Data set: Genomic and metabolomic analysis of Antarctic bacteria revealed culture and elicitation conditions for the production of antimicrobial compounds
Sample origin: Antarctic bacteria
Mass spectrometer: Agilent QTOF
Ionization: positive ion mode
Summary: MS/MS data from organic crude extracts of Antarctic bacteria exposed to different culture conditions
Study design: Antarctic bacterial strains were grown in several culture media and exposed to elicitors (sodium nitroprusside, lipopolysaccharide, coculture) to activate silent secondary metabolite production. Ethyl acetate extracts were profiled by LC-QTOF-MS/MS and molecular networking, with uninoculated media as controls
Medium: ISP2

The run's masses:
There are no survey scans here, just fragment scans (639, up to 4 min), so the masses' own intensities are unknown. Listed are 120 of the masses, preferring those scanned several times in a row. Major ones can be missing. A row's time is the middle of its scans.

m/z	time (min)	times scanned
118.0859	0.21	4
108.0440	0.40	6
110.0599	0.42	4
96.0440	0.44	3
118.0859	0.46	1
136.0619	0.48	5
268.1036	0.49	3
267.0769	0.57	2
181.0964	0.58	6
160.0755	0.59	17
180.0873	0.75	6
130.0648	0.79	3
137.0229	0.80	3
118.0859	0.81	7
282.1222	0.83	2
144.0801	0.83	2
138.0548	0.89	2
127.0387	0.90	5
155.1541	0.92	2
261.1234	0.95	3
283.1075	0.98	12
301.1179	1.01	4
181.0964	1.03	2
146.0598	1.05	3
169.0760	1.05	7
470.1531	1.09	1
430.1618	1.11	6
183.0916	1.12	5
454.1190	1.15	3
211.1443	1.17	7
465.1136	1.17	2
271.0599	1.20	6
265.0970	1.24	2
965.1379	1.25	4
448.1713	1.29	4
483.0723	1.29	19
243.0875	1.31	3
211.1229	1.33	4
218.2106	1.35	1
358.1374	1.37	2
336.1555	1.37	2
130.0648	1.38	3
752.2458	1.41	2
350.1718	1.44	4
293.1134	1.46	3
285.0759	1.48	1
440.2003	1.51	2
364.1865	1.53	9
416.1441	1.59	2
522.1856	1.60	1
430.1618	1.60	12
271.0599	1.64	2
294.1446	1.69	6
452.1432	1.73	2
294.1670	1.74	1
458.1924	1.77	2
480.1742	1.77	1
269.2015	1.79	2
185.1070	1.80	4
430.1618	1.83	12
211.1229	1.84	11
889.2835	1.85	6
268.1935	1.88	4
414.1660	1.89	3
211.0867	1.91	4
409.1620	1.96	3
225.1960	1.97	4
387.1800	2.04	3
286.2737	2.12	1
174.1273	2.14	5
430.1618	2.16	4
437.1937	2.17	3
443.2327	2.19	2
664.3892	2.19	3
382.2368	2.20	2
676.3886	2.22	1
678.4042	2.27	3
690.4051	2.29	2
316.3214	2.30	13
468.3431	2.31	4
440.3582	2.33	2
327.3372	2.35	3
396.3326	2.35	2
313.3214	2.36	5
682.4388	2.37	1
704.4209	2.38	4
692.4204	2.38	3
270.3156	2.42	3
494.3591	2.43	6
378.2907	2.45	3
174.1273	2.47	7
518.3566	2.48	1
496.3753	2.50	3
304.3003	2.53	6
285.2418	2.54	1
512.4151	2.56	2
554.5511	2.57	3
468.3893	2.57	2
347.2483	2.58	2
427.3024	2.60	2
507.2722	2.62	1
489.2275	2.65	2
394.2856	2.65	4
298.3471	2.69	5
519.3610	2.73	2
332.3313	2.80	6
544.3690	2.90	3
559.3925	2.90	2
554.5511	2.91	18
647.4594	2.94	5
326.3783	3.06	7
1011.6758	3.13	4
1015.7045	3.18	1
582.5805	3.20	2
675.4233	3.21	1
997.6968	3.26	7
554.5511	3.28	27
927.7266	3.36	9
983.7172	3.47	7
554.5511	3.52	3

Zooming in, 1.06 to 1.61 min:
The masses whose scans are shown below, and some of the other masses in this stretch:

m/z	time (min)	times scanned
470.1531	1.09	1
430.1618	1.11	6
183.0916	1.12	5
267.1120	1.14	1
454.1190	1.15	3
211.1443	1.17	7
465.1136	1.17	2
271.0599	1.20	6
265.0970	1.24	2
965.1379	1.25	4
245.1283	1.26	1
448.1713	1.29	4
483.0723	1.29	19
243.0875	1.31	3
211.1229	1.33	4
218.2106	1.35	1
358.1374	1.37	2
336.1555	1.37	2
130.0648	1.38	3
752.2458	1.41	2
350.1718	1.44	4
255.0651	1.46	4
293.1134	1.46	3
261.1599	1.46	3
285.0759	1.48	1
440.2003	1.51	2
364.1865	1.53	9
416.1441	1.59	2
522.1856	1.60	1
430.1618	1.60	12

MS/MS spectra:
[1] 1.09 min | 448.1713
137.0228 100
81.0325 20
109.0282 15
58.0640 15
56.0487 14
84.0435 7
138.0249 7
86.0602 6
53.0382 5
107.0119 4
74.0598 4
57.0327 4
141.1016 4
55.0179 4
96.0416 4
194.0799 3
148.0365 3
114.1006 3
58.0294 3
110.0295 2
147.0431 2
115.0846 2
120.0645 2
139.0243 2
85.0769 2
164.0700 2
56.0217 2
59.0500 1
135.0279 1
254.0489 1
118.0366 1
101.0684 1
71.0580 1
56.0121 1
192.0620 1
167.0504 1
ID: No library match. No confident formula. By mass alone: 86.0602 C4H8NO+, 58.0640 C3H8N+, 56.0487 C3H6N+.

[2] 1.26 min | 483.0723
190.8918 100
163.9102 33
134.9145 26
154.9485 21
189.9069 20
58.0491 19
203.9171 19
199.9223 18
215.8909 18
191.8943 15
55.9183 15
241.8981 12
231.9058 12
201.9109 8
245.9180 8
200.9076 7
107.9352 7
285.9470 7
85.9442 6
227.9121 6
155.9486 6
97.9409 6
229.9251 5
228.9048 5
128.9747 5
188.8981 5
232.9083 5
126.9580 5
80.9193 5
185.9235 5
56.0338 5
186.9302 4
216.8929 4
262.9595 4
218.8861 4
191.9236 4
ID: Likely inorganic or metal-containing ion. Estimated probability 0.80.

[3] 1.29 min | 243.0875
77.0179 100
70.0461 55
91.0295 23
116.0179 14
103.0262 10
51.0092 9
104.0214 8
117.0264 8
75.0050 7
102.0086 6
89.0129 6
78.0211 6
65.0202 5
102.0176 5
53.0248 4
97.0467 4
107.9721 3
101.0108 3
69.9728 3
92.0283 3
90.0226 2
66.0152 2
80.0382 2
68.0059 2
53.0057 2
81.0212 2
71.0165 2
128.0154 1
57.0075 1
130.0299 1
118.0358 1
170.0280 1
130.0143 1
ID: The ion is C12H11N4O2+. This scan alone may not settle the call. Much of the strong signal is not assigned to this ion.

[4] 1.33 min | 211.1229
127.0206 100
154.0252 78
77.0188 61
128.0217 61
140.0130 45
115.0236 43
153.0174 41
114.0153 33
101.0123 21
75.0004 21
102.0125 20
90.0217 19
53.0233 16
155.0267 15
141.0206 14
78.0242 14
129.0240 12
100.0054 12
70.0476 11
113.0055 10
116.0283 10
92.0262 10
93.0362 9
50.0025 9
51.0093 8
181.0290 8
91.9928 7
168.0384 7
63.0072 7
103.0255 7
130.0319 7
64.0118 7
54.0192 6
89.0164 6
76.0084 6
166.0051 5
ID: The ion is C14H15N2+. This scan alone may not settle the call. Much of the strong signal is not assigned to this ion.

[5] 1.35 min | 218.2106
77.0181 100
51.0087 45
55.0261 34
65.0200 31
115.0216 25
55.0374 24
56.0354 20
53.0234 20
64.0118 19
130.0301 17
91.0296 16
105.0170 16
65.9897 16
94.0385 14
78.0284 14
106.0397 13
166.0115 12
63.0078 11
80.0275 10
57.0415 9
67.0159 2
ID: Tentative composition C12H28NO2+. This scan alone may not settle the call. Much of the strong signal is not assigned to this ion.

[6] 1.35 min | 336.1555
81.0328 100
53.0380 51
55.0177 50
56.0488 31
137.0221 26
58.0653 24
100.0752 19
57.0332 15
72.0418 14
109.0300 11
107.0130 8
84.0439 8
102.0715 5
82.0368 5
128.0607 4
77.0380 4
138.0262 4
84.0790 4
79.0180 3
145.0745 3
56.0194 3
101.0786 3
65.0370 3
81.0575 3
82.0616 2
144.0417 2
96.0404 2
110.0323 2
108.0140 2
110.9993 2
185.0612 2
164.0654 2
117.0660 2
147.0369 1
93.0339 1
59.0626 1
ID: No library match. No confident formula. By mass alone: 58.0653 C3H8N+, 57.0332 C3H5O+, 56.0488 C3H6N+, 55.0177 C3H3O+.

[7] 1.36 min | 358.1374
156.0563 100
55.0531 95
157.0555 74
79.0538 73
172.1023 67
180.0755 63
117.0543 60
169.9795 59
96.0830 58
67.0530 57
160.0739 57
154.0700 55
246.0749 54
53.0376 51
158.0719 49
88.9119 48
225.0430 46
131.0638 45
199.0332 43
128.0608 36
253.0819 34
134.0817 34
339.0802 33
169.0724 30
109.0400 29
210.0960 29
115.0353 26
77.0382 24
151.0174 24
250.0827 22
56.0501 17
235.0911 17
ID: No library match. No confident formula. By mass alone: 117.0543 C5H9O3+, 56.0501 C3H6N+, 55.0531 C4H7+.

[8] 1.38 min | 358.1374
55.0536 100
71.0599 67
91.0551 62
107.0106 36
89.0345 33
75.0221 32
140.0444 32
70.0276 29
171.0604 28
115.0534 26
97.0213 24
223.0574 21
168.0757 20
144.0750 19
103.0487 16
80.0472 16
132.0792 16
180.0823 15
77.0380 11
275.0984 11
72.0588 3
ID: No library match. No confident formula. By mass alone: 144.0750 C5H10N3O2+, 103.0487 C3H7N2O2+, 71.0599 C3H7N2+, 70.0276 C3H4NO+, 55.0536 C4H7+.

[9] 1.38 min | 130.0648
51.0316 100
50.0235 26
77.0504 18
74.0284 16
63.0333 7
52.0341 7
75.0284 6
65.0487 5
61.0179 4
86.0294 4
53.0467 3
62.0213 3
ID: The ion is C9H8N+. This scan alone may not settle the call. Much of the strong signal is not assigned to this ion.

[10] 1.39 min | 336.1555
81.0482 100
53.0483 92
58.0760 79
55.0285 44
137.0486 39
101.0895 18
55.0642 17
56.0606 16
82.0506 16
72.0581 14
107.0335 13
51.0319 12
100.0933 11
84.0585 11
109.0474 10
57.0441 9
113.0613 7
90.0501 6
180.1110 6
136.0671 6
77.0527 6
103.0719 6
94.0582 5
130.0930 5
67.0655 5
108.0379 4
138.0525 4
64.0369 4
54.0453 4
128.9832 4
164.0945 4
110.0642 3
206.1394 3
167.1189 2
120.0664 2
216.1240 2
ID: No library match. No confident formula. By mass alone: 57.0441 C2H5N2+, 55.0285 C2H3N2+.

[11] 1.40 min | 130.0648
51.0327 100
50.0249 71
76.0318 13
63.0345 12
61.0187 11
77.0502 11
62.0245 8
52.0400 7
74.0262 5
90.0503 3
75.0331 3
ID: The ion is C9H8N+. This scan alone may not settle the call. Much of the strong signal is not assigned to this ion.

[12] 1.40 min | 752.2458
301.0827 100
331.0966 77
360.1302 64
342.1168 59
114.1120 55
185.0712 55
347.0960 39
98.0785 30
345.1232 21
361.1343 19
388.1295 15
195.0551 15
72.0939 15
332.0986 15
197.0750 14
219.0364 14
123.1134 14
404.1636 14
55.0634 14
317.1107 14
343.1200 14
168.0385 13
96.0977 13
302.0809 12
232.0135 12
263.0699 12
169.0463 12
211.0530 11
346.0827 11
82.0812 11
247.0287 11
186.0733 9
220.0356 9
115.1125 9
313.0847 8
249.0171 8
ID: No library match. No confident formula. By mass alone: 168.0385 C6H6N3O3+.

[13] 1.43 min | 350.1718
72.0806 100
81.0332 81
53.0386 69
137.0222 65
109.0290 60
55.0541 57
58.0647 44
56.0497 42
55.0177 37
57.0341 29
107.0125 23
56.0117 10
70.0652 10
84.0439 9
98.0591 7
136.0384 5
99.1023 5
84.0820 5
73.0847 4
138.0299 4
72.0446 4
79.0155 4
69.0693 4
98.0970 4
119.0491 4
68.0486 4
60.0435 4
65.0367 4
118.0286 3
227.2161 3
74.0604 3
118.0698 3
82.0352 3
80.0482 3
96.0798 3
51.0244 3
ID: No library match. Formula candidates: C22H24NO3+, score 0.38. By mass alone: 72.0806 C4H10N+, 70.0652 C4H8N+, 58.0647 C3H8N+, 57.0341 C3H5O+, 56.0497 C3H6N+, 56.0117 C2H2NO+, 55.0541 C4H7+, 55.0177 C3H3O+, 53.0386 C4H5+.

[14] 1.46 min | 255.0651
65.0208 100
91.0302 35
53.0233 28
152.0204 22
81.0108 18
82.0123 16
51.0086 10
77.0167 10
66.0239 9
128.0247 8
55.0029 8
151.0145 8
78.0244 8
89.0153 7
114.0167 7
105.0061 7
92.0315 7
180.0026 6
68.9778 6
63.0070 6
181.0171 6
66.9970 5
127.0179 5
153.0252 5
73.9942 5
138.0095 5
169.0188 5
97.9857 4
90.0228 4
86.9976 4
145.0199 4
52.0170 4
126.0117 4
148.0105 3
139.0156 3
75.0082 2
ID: The ion is C15H11O4+. This scan alone may not settle the call. Much of the strong signal is not assigned to this ion.

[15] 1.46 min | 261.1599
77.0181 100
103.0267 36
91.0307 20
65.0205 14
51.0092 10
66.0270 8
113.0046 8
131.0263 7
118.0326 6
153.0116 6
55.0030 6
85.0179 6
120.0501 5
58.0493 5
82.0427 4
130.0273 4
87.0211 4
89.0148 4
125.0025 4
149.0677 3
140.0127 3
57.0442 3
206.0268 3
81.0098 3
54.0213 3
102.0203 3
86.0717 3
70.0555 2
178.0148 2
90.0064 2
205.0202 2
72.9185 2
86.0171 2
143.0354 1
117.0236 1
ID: Tentative composition C15H21N2O2+. This scan alone may not settle the call. Much of the strong signal is not assigned to this ion.

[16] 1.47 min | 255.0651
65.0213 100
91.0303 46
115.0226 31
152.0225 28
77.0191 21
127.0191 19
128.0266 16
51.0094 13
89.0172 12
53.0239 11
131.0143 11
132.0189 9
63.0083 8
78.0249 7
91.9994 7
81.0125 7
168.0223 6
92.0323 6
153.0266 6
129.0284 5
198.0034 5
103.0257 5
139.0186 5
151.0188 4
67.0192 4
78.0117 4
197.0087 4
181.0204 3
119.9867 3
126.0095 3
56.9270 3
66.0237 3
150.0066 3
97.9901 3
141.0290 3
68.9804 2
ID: Tentative composition C15H11O4+. This scan alone may not settle the call. Much of the strong signal is not assigned to this ion.

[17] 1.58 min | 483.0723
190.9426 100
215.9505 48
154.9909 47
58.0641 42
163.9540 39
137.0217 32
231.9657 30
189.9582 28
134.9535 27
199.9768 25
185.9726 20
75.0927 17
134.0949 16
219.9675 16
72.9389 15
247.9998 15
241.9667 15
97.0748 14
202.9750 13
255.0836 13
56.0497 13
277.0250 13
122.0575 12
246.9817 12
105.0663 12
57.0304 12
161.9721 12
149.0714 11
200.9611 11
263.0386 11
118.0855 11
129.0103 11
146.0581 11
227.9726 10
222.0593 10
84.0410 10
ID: Likely inorganic or metal-containing ion. This scan alone may not settle the call. Estimated probability 0.75.

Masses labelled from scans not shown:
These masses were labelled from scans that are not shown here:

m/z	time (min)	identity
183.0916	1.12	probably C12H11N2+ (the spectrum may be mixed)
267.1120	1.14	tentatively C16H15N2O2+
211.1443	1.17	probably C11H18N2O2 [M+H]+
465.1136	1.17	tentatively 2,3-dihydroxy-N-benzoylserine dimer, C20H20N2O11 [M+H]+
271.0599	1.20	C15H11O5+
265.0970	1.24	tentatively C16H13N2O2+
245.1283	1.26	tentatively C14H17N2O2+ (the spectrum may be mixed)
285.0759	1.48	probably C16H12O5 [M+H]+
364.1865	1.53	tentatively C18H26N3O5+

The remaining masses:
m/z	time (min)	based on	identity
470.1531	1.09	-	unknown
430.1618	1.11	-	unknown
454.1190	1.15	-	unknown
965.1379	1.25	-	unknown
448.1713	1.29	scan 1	unknown
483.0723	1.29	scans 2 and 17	probably an inorganic or metal-containing ion
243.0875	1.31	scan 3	probably C12H11N4O2+ (the spectrum may be mixed)
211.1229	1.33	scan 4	probably C14H15N2+ (the spectrum may be mixed)
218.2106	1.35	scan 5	tentatively C12H28NO2+ (the spectrum may be mixed)
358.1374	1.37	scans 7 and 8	unknown
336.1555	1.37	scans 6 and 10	unknown
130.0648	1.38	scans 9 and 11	probably C9H8N+ (the spectrum may be mixed)
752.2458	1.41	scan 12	unknown
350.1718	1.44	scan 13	unknown
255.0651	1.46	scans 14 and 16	probably C15H11O4+ (the spectrum may be mixed)
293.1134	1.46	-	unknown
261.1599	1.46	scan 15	tentatively C15H21N2O2+ (the spectrum may be mixed)
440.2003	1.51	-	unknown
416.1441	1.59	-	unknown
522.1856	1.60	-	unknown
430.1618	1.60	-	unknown